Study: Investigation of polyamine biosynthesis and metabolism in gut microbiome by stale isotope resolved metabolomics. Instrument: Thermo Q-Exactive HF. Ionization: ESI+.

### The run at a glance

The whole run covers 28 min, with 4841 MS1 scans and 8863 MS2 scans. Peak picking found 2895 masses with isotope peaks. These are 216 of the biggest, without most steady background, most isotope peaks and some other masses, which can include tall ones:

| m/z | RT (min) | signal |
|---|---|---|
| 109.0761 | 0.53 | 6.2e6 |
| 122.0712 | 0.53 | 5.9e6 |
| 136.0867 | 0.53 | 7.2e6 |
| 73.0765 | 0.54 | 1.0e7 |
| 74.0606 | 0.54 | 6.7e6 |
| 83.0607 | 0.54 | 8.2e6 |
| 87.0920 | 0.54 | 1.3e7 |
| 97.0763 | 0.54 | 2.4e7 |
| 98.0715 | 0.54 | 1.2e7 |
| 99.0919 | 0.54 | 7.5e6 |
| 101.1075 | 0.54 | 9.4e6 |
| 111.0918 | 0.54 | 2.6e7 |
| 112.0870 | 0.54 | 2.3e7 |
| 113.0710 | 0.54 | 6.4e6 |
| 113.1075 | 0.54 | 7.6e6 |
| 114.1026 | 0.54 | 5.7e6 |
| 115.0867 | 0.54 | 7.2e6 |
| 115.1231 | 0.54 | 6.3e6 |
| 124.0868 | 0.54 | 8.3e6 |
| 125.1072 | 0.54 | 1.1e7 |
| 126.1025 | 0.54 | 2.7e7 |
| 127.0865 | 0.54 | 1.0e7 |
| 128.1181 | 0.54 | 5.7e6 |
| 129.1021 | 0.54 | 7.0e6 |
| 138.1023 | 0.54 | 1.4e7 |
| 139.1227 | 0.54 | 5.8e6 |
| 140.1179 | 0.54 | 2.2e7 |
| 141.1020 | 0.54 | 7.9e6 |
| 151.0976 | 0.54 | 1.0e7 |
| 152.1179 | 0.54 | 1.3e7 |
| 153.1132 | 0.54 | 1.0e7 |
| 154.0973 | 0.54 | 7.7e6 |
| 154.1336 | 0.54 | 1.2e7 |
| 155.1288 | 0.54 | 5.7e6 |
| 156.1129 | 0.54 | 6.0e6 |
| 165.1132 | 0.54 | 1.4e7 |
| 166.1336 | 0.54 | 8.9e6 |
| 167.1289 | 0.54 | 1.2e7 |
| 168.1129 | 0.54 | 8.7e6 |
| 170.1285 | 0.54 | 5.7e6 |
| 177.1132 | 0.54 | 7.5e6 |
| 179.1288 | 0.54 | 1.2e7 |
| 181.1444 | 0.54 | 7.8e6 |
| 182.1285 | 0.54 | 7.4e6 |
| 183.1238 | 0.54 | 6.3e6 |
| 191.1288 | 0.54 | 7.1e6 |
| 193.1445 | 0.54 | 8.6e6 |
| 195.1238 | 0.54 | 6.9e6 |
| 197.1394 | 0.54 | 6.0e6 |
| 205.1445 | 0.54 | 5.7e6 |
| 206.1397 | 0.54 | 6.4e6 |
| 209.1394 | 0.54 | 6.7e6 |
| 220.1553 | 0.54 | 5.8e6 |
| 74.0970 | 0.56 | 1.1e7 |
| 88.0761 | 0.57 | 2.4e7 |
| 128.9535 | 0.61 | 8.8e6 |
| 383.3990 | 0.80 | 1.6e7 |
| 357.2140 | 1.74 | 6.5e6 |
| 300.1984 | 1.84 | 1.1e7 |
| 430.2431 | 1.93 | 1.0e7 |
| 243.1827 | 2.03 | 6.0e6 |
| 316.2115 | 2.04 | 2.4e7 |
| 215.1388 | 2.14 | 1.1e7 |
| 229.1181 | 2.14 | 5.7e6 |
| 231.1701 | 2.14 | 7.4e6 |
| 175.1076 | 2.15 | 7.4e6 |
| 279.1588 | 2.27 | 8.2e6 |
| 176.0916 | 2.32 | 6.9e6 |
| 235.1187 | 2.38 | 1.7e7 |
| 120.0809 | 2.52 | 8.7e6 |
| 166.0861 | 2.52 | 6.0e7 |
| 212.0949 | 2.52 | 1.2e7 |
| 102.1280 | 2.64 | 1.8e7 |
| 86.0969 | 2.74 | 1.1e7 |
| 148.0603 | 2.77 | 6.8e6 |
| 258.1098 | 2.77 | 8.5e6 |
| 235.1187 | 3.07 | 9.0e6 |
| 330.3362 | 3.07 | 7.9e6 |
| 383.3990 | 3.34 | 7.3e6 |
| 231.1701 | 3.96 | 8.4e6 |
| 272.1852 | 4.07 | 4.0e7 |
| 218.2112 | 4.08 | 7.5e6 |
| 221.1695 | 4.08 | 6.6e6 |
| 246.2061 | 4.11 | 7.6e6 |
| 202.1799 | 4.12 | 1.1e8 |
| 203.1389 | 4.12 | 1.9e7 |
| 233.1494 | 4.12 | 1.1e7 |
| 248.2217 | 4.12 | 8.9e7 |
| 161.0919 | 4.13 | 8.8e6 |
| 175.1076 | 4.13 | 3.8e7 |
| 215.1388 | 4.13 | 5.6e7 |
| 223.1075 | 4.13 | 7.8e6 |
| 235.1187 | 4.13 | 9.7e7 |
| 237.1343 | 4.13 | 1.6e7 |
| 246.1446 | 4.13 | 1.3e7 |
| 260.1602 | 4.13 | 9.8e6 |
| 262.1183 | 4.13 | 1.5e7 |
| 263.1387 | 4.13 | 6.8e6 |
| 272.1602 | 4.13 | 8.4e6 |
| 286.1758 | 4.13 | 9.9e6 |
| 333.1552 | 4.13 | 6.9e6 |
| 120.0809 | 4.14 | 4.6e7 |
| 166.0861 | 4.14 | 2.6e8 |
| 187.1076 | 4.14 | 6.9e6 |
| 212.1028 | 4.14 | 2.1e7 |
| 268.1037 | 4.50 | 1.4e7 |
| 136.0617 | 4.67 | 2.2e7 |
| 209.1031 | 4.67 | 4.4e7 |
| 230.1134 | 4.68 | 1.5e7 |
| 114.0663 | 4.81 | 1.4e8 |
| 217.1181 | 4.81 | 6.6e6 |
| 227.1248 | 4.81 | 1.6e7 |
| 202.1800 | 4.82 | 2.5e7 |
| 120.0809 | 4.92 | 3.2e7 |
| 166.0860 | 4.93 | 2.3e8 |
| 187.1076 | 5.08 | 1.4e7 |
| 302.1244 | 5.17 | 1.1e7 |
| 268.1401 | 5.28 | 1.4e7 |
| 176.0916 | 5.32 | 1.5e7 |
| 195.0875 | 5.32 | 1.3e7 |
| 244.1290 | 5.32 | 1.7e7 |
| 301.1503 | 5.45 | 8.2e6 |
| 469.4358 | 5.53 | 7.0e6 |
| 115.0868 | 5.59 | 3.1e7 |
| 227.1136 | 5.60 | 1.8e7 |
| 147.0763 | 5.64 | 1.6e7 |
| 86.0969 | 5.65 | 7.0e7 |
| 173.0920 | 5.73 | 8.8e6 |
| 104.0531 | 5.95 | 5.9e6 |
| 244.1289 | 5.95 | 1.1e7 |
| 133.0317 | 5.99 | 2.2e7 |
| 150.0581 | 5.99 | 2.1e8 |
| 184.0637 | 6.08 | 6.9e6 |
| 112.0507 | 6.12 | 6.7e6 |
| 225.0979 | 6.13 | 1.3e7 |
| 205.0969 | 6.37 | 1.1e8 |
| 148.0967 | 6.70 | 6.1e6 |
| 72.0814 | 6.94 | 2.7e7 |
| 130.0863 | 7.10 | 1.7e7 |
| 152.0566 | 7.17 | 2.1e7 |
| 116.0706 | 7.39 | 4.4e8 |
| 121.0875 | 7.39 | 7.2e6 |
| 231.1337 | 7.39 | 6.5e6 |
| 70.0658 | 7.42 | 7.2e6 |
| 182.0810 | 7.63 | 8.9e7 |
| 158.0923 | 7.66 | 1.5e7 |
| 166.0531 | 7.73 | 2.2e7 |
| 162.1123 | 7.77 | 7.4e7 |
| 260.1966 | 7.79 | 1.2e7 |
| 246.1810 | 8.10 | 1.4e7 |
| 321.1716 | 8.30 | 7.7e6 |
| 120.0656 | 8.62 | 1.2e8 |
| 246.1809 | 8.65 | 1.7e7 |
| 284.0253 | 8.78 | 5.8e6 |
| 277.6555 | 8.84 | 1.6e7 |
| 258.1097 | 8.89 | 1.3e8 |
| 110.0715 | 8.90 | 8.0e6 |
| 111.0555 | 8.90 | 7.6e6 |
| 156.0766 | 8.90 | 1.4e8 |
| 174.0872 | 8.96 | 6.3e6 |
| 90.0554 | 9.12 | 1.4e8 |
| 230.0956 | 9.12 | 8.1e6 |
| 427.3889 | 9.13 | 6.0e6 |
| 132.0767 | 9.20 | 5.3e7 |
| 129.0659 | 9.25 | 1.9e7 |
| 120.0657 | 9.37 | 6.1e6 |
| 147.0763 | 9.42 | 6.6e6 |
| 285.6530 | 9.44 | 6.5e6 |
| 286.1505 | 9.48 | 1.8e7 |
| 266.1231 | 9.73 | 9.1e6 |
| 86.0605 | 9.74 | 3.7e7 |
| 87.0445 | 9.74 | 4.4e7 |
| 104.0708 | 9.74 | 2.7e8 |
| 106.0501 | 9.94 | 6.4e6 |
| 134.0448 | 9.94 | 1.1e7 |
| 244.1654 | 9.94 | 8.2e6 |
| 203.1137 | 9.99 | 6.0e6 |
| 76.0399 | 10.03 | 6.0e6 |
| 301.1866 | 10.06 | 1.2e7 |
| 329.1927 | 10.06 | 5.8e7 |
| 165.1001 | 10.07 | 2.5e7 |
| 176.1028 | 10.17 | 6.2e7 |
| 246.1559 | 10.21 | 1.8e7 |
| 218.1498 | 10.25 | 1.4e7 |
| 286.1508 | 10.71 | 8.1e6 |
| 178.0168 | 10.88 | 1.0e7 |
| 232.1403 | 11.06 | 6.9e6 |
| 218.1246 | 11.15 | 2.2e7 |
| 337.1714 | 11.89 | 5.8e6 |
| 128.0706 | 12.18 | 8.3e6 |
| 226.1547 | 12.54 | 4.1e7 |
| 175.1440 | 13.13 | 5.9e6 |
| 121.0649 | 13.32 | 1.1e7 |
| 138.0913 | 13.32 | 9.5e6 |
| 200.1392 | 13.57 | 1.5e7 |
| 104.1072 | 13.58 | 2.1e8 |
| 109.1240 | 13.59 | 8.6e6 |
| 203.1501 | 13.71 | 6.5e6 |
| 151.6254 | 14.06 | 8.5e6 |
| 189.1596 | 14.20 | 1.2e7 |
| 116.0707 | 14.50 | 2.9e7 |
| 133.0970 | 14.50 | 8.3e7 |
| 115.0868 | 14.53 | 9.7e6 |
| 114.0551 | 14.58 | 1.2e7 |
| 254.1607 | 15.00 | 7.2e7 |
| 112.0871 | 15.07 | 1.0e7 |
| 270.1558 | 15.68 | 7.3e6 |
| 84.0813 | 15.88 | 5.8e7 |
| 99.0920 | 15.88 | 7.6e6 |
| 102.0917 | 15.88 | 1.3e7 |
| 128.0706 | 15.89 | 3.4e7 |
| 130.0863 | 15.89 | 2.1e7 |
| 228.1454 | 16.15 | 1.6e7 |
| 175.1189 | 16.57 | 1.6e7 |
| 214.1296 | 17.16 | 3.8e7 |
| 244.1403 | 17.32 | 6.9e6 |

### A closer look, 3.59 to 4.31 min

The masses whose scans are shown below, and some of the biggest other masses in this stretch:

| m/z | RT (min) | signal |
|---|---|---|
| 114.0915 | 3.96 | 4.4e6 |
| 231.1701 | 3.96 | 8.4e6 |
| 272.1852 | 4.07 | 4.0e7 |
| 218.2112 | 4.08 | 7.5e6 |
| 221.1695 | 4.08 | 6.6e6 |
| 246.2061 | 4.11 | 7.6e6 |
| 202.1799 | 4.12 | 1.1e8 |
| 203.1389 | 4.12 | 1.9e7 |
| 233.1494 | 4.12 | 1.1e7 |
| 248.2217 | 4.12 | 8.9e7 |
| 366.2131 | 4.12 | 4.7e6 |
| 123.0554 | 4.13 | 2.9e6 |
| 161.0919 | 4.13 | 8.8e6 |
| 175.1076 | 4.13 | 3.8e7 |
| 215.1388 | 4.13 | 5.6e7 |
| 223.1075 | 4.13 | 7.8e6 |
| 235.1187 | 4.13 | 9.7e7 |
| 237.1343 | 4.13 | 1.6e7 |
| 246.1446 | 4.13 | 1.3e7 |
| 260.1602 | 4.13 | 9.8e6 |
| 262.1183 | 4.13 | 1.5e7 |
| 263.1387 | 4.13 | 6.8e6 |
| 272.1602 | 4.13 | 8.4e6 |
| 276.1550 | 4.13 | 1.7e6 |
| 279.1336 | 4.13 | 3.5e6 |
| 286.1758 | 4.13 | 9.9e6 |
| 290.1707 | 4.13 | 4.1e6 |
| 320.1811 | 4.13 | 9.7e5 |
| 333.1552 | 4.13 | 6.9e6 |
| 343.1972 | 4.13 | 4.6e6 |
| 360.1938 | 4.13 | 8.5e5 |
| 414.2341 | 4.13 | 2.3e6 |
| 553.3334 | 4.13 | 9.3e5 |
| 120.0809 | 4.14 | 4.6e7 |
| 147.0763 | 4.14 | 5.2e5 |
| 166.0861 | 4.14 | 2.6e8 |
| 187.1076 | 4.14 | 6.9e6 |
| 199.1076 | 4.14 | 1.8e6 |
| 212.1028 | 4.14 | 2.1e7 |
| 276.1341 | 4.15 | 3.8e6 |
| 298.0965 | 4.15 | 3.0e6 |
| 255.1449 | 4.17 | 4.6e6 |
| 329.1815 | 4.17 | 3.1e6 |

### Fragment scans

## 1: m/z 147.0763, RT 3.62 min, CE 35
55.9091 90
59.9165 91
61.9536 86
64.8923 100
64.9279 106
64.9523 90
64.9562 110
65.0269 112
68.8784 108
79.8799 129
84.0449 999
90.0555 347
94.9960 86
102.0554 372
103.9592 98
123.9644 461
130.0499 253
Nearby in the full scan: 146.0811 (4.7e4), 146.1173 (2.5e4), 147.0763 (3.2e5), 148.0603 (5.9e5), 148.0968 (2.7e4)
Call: C5H11N2O3+; most likely C5H10N2O3 as [M+H]+. No structure assigned. Confidence 0.88. Likely class: Carboxylic acids and derivatives. This scan alone may not settle the call.
Possible structures for C5H10N2O3 [M+H]+ (probability): Glycyl-Alanine, CC(NC(=O)CN)C(=O)O 7%; Glutamine, NC(=O)CCC(N)C(=O)O 5%; other 88%
Peak assignments: 65.0269 C4H3N+•; 84.0449 C4H6NO+ (CH5NO2 lost); 90.0555 C3H8NO2+ (C2H3NO lost); 102.0554 C4H8NO2+ (CH3NO lost); 130.0499 C5H8NO3+ (NH3 lost)

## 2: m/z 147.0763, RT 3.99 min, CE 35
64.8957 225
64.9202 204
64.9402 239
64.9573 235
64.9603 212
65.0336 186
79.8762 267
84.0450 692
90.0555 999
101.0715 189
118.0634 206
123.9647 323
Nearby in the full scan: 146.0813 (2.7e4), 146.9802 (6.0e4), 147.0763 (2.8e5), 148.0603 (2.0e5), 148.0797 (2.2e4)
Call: Best ion formula, uncertain: C5H11N2O3+.

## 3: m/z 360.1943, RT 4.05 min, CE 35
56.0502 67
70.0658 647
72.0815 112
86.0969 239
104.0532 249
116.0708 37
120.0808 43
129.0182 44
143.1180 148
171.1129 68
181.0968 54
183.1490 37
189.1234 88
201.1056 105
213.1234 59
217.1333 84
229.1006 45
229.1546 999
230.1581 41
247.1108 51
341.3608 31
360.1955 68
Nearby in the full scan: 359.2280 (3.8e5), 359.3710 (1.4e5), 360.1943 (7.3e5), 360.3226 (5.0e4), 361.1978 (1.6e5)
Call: C16H30N3O4S+; most likely C16H29N3O4S as [M+H]+. No structure assigned. Confidence 0.88.
Possible structures for C16H29N3O4S [M+H]+ (probability): Met-Pro-Leu, CSCCC(N)C(=O)N1CCCC1C(=O)NC(CC(C)C)C(=O)O 20%; Met-Pro-Ile, CCC(C)C(NC(=O)C1CCCN1C(=O)C(N)CCSC)C(=O)O 17%; other 63%
Peak assignments: 56.0502 C3H6N+; 70.0658 C4H8N+; 72.0815 C4H10N+; 86.0969 C5H12N+; 104.0532 C4H10NS+; 120.0808 C8H10N+; 129.0182 C5H5O4+; 143.1180 C7H15N2O+; 171.1129 C8H15N2O2+; 181.0968 C9H13N2O2+; 189.1234 C8H17N2O3+; 201.1056 C9H17N2OS+; 213.1234 C10H17N2O3+; 217.1333 C13H17N2O+; 229.1006 C10H17N2O2S+; 229.1546 C11H21N2O3+; 247.1108 C10H19N2O3S+; 360.1955 C16H30N3O4S+ precursor

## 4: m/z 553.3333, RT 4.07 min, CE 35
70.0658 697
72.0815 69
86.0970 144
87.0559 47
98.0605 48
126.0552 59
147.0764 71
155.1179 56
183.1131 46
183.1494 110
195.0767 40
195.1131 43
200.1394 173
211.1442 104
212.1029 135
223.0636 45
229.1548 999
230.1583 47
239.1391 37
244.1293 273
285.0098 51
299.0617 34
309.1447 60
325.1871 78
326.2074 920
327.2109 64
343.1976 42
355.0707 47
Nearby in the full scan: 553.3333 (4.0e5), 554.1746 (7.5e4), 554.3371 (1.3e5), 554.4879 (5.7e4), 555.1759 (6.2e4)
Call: C26H45N6O7+; most likely C26H44N6O7 as [M+H]+. No structure assigned. Confidence 0.97. Likely class: Polypeptides.
Peak assignments: 70.0658 C4H8N+; 72.0815 C4H10N+; 86.0970 C5H12N+; 87.0559 C3H7N2O+; 98.0605 C5H8NO+; 126.0552 C6H8NO2+; 147.0764 C5H11N2O3+; 155.1179 C8H15N2O+; 183.1131 C9H15N2O2+; 183.1494 C10H19N2O+; 195.0767 C9H11N2O3+; 195.1131 C10H15N2O2+; 200.1394 C9H18N3O2+; 211.1442 C11H19N2O2+; 212.1029 C9H14N3O3+; 229.1548 C11H21N2O3+; 244.1293 C10H18N3O4+; 309.1447 C15H21N2O5+; 325.1871 C15H25N4O4+; 326.2074 C16H28N3O4+; 343.1976 C15H27N4O5+

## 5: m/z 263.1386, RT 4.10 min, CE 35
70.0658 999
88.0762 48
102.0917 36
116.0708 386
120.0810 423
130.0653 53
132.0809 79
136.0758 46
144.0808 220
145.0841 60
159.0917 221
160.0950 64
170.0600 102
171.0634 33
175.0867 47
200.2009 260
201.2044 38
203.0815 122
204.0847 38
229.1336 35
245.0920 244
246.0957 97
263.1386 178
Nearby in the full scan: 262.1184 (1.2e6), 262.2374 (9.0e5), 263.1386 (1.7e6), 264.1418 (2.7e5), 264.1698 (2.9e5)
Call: C14H19N2O3+; most likely C14H18N2O3 as [M+H]+. No structure assigned. Confidence 0.78. Likely class: Carboxylic acids and derivatives.
Peak assignments: 70.0658 C4H8N+; 88.0762 C4H10NO+; 116.0708 C5H10NO2+; 120.0810 C8H10N+; 130.0653 C9H8N+; 132.0809 C9H10N+; 136.0758 C8H10NO+; 144.0808 C10H10N+; 159.0917 C10H11N2+; 170.0600 C11H8NO+; 175.0867 C10H11N2O+ (C4H8O2 lost); 203.0815 C11H11N2O2+ (C3H8O lost); 263.1386 C14H19N2O3+ precursor

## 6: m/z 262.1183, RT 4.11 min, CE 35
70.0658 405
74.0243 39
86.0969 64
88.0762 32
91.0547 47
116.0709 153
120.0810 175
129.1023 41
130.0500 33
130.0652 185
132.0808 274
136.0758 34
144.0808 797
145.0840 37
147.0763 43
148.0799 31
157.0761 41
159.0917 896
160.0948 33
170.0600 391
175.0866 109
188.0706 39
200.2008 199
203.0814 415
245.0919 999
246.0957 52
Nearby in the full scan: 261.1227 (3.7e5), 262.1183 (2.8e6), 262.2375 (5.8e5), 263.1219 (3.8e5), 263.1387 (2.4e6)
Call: [M+H]+ of C13H15N3O3. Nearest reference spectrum Trp-gly, NC(Cc1c[nH]c2ccccc12)C(=O)NCC(=O)O; the fit is partial, so an isomer is as likely. Belongs to Organic acids and derivatives / Carboxylic acids and derivatives.
Peak assignments: 74.0243 C2H4NO2+; 130.0652 C9H8N+; 132.0808 C9H10N+; 144.0808 C10H10N+; 159.0917 C10H11N2+; 170.0600 C11H8NO+ (C2H8N2O2 lost); 203.0814 C11H11N2O2+ (C2H5NO lost); 245.0919 C13H13N2O3+ (NH3 lost)

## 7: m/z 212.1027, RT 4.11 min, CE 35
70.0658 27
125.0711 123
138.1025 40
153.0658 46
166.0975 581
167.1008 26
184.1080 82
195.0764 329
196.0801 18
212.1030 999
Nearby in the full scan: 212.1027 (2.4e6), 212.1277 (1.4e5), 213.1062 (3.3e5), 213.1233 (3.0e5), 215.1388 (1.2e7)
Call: Composition C9H14N3O3+; not identified further. Confidence 1.00. Likely class: Carboxylic acids and derivatives.
Peak assignments: 70.0658 C4H8N+; 125.0711 C6H9N2O+ (C3H5NO2 lost); 138.1025 C7H12N3+ (C2H2O3 lost); 153.0658 C7H9N2O2+ (C2H5NO lost); 166.0975 C8H12N3O+ (CH2O2 lost); 184.1080 C8H14N3O2+ (CO lost); 195.0764 C9H11N2O3+ (NH3 lost); 212.1030 C9H14N3O3+ precursor

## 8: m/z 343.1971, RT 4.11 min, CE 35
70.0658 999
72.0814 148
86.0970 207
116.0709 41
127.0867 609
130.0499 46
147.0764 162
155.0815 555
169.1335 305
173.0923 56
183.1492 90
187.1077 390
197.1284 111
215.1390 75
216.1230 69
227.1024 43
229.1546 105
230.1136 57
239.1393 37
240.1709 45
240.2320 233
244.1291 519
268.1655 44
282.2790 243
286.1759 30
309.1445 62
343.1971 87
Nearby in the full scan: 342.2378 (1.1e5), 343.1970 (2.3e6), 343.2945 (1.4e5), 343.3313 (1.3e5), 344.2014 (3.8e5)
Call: C15H27N4O5+; most likely C15H26N4O5 as [M+H]+. No structure assigned. Confidence 0.98.
Peak assignments: 70.0658 C4H8N+; 72.0814 C4H10N+; 86.0970 C5H12N+; 116.0709 C5H10NO2+; 127.0867 C6H11N2O+; 130.0499 C5H8NO3+; 147.0764 C5H11N2O3+; 155.0815 C7H11N2O2+; 169.1335 C9H17N2O+; 173.0923 C7H13N2O3+; 183.1492 C10H19N2O+; 187.1077 C8H15N2O3+; 197.1284 C10H17N2O2+; 215.1390 C10H19N2O3+; 216.1230 C10H18NO4+; 227.1024 C10H15N2O4+; 229.1546 C11H21N2O3+; 230.1136 C9H16N3O4+; 240.1709 C12H22N3O2+; 244.1291 C10H18N3O4+ (C5H9NO lost); 268.1655 C13H22N3O3+ (C2H5NO2 lost); 343.1971 C15H27N4O5+ precursor

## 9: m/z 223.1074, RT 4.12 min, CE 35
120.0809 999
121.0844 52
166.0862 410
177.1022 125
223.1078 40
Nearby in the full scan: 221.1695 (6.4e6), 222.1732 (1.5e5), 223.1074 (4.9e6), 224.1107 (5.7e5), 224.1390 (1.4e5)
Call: [M+H]+ of Glycyl-L-phenylalanine (C11H14N2O3); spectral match. NCC(=O)NC(Cc1ccccc1)C(=O)O No standard was run, so an isomer is possible. Compound class: Organic acids and derivatives / Carboxylic acids and derivatives.
Peak assignments: 120.0809 C8H10N+ phenylalanine immonium; 166.0862 C9H12NO2+ (C2H3NO lost); 177.1022 C10H13N2O+ (CH2O2 lost); 223.1078 C11H15N2O3+ precursor

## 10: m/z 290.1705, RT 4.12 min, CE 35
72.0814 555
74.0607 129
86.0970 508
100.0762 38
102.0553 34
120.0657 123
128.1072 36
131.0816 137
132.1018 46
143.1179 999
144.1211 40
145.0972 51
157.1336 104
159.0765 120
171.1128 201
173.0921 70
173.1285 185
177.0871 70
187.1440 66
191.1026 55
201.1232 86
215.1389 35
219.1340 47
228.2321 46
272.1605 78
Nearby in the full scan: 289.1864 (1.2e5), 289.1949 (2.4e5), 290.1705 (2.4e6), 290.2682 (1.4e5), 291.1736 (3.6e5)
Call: C12H24N3O5+; most likely C12H23N3O5 as [M+H]+. No structure assigned. Confidence 0.97.
Possible structures for C12H23N3O5 [M+H]+ (probability): Gly-Thr-Ile, CCC(C)C(NC(=O)C(NC(=O)CN)C(C)O)C(=O)O 8%; Ser-Ala-Ile, CCC(C)C(NC(=O)C(C)NC(=O)C(N)CO)C(=O)O 4%; Gly-Ile-Thr, CCC(C)C(NC(=O)CN)C(=O)NC(C(=O)O)C(C)O 4%; other 84%
Peak assignments: 72.0814 C4H10N+; 74.0607 C3H8NO+; 86.0970 C5H12N+; 120.0657 C4H10NO3+; 131.0816 C5H11N2O2+; 132.1018 C6H14NO2+; 143.1179 C7H15N2O+; 145.0972 C6H13N2O2+; 157.1336 C8H17N2O+; 159.0765 C6H11N2O3+; 171.1128 C8H15N2O2+; 173.0921 C7H13N2O3+; 173.1285 C8H17N2O2+; 177.0871 C6H13N2O4+; 187.1440 C9H19N2O2+; 191.1026 C7H15N2O4+ (C5H9NO lost); 201.1232 C9H17N2O3+ (C3H7NO2 lost); 219.1340 C9H19N2O4+ (C3H5NO lost); 272.1605 C12H22N3O4+ (H2O lost)

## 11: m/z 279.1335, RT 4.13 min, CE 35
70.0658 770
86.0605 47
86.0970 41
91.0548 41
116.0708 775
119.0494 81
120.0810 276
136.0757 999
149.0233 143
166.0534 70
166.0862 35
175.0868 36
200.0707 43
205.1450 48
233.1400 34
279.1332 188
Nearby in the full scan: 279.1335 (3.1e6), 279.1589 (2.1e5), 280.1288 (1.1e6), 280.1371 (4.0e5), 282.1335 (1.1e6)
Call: Formula C14H18N2O4, ion [M+H]+. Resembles tyrosyl-proline (NC(Cc1ccc(O)cc1)C(=O)N1CCCC1C(=O)O) but not peak for peak; possibly an isomer. (Organic acids and derivatives / Carboxylic acids and derivatives).
Peak assignments: 70.0658 C4H8N+; 86.0970 C5H12N+; 91.0548 C7H7+; 116.0708 C5H10NO2+; 119.0494 C8H7O+; 120.0810 C8H10N+; 136.0757 C8H10NO+; 149.0233 C8H5O3+; 279.1332 C14H19N2O4+ precursor

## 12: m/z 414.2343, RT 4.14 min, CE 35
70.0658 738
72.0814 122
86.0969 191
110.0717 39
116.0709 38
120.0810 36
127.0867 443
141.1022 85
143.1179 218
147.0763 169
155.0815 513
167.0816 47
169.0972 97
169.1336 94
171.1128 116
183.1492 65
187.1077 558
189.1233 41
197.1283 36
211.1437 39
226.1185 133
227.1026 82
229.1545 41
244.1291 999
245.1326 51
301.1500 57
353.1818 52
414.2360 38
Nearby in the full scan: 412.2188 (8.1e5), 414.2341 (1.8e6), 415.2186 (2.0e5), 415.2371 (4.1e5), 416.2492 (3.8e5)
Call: C18H32N5O6+; most likely C18H31N5O6 as [M+H]+. No structure assigned. Confidence 0.98. Likely class: Polypeptides.
Peak assignments: 70.0658 C4H8N+; 72.0814 C4H10N+; 86.0969 C5H12N+; 127.0867 C6H11N2O+; 141.1022 C7H13N2O+; 143.1179 C7H15N2O+; 147.0763 C5H11N2O3+; 155.0815 C7H11N2O2+; 167.0816 C8H11N2O2+; 169.0972 C8H13N2O2+; 169.1336 C9H17N2O+; 171.1128 C8H15N2O2+; 183.1492 C10H19N2O+; 187.1077 C8H15N2O3+; 189.1233 C8H17N2O3+; 226.1185 C10H16N3O3+; 227.1026 C10H15N2O4+; 229.1545 C11H21N2O3+; 244.1291 C10H18N3O4+; 353.1818 C16H25N4O5+ (C2H7NO lost); 414.2360 C18H32N5O6+ precursor

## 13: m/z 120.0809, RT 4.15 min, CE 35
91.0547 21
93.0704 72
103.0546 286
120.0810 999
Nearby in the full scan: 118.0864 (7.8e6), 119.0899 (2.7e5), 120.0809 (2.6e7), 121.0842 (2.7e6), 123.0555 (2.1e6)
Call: Composition C8H10N+; not identified further. Possibly formed in the source. Confidence 1.00.
Peak assignments: 91.0547 C7H7+ (CH3N lost); 93.0704 C7H9+ (HCN lost); 103.0546 C8H7+ (NH3 lost); 120.0810 C8H10N+ precursor

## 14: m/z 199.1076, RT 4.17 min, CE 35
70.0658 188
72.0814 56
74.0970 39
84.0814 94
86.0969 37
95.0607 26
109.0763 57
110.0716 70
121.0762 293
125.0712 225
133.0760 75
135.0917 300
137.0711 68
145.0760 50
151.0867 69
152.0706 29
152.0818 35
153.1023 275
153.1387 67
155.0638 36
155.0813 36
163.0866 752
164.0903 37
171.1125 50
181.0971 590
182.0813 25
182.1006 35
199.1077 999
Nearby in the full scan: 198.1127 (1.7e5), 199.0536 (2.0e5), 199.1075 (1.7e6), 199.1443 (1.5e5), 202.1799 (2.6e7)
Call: Composition C9H15N2O3+; not identified further. Confidence 1.00. Likely class: Diazines.
Peak assignments: 70.0658 C4H8N+; 72.0814 C4H10N+; 74.0970 C4H12N+; 84.0814 C5H10N+; 86.0969 C5H12N+; 109.0763 C6H9N2+ (C3H6O3 lost); 121.0762 C7H9N2+ (C2H6O3 lost); 125.0712 C6H9N2O+ (C3H6O2 lost); 133.0760 C8H9N2+; 135.0917 C8H11N2+ (CH2O2 + H2O lost); 137.0711 C7H9N2O+ (C2H6O2 lost); 145.0760 C9H9N2+ (3 H2O lost); 151.0867 C8H11N2O+ (CH4O2 lost); 153.1023 C8H13N2O+ (CH2O2 lost); 155.0813 C7H11N2O2+ (C2H4O lost); 163.0866 C9H11N2O+ (2 H2O lost); 171.1125 C8H15N2O2+ (CO lost); 181.0971 C9H13N2O2+ (H2O lost); 199.1077 C9H15N2O3+ precursor

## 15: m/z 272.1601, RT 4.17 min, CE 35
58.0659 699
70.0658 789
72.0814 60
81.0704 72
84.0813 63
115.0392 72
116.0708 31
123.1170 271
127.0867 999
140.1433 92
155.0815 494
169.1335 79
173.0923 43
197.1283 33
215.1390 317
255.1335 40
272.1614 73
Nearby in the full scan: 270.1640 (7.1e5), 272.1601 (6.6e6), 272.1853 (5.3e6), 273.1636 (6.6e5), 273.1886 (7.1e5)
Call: Composition C12H22N3O4+; not identified further. Confidence 1.00. Likely class: Polypeptides.
Peak assignments: 58.0659 C3H8N+; 70.0658 C4H8N+; 72.0814 C4H10N+; 81.0704 C6H9+; 84.0813 C5H10N+; 115.0392 C5H7O3+; 123.1170 C9H15+; 127.0867 C6H11N2O+; 140.1433 C9H18N+; 155.0815 C7H11N2O2+; 169.1335 C9H17N2O+; 173.0923 C7H13N2O3+ (C5H9NO lost); 215.1390 C10H19N2O3+ (C2H3NO lost); 255.1335 C12H19N2O4+ (NH3 lost); 272.1614 C12H22N3O4+ precursor

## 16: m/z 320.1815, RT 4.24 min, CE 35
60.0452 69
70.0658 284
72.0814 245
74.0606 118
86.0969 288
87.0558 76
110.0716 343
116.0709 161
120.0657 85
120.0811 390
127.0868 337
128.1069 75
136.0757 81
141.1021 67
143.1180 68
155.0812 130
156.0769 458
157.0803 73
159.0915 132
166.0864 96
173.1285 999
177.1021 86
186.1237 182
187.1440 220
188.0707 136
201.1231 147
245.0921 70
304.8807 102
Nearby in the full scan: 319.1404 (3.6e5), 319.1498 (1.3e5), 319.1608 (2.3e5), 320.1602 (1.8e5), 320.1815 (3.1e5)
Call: Best ion formula, uncertain: C13H26N3O6+. This ion alone may not settle the call. Confidence 0.87.
Peak assignments: 60.0452 C2H6NO+; 70.0658 C4H8N+; 72.0814 C4H10N+; 74.0606 C3H8NO+; 86.0969 C5H12N+; 87.0558 C3H7N2O+; 110.0716 C5H8N3+; 116.0709 C5H10NO2+; 120.0657 C4H10NO3+; 120.0811 C8H10N+; 127.0868 C6H11N2O+; 128.1069 C7H14NO+; 136.0757 C8H10NO+; 141.1021 C7H13N2O+; 143.1180 C7H15N2O+; 155.0812 C7H11N2O2+; 156.0769 C6H10N3O2+; 159.0915 C10H11N2+; 166.0864 C9H12NO2+; 173.1285 C8H17N2O2+; 177.1021 C10H13N2O+; 186.1237 C8H16N3O2+; 187.1440 C9H19N2O2+; 188.0707 C11H10NO2+; 201.1231 C9H17N2O3+

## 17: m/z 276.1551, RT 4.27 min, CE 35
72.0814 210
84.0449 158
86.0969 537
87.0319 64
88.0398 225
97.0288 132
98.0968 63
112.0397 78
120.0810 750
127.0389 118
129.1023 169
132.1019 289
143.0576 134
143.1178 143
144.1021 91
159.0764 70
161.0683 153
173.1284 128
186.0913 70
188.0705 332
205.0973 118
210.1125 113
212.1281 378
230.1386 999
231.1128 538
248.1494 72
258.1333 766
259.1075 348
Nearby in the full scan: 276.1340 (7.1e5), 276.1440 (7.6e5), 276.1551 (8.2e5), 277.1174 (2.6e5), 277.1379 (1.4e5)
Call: Best ion formula, uncertain: C11H22N3O5+. The call may need more than this one scan. The spectrum may be mixed.

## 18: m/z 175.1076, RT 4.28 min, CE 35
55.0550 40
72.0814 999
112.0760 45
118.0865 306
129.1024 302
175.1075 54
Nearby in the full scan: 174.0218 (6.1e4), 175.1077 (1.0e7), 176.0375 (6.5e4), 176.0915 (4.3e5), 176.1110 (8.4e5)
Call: Tentatively Gly-Val, CC(C)C(NC(=O)CN)C(=O)O or a related isomer (C7H14N2O3, [M+H]+). Confidence 0.57. Likely class: Carboxylic acids and derivatives.
Peak assignments: 72.0814 C4H10N+; 112.0760 C6H10NO+ (CH5NO2 lost); 118.0865 C5H12NO2+ (C2H3NO lost); 129.1024 C6H13N2O+ (CH2O2 lost); 175.1075 C7H15N2O3+ precursor

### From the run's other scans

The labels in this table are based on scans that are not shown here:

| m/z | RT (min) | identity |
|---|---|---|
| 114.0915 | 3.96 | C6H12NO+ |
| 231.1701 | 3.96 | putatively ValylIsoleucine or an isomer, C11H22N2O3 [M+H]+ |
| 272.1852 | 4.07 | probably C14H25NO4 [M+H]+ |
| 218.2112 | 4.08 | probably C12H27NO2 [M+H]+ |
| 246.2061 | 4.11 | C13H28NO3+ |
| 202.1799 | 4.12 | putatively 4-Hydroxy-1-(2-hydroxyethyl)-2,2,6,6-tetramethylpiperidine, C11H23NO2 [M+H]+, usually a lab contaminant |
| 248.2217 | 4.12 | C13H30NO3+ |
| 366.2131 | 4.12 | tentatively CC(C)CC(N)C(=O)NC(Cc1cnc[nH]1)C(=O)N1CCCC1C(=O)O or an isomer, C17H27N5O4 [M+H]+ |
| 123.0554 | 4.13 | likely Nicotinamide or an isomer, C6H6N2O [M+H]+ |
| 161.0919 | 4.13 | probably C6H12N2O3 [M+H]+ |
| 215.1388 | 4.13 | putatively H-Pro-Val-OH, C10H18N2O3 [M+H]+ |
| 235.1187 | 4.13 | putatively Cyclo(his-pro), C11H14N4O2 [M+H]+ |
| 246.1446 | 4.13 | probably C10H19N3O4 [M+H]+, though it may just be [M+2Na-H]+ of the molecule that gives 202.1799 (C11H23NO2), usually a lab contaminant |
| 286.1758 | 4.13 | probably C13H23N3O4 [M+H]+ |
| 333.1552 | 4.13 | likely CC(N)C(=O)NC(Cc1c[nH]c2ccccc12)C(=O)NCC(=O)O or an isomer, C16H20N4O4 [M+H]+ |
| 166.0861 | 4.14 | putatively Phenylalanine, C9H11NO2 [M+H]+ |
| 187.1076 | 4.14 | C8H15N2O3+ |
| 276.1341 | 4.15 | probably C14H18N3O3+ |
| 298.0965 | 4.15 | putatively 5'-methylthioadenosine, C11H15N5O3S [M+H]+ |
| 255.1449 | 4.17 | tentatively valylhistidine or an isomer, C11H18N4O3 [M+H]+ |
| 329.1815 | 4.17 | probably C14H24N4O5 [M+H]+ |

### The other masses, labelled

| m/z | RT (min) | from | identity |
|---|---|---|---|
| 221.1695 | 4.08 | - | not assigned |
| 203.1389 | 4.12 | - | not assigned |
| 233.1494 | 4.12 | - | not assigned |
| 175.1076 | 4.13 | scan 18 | tentatively Gly-Val or an isomer, C7H14N2O3 [M+H]+ |
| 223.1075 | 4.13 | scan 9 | putatively Glycyl-L-phenylalanine, C11H14N2O3 [M+H]+ |
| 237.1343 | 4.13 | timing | probably [M+H-H2O]+ of the molecule that gives 255.1449 (tentatively valylhistidine or an isomer) |
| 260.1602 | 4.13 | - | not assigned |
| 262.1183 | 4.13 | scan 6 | tentatively Trp-gly or an isomer, C13H15N3O3 [M+H]+ |
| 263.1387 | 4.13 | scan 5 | probably C14H18N2O3 [M+H]+ |
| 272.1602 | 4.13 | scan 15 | C12H22N3O4+ |
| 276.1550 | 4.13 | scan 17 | tentatively C11H22N3O5+ (the spectrum may be mixed) |
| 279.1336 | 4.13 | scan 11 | tentatively tyrosyl-proline or an isomer, C14H18N2O4 [M+H]+ |
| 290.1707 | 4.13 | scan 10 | probably C12H23N3O5 [M+H]+ |
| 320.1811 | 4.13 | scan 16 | tentatively C13H26N3O6+ |
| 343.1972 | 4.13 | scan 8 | probably C15H26N4O5 [M+H]+ |
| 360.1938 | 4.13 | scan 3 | probably C16H29N3O4S [M+H]+ |
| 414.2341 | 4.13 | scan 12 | probably C18H31N5O6 [M+H]+ |
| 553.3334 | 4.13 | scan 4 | probably C26H44N6O7 [M+H]+ |
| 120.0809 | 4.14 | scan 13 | C8H10N+ |
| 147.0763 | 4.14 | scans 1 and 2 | probably C5H10N2O3 [M+H]+ |
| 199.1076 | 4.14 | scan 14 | C9H15N2O3+ |
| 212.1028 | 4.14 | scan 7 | C9H14N3O3+ |

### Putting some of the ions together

- At 4.17 min, 2 masses probably come from one molecule, tentatively valylhistidine or an isomer (C11H18N4O3): 255.1449 [M+H]+ and 237.1343 [M+H-H2O]+.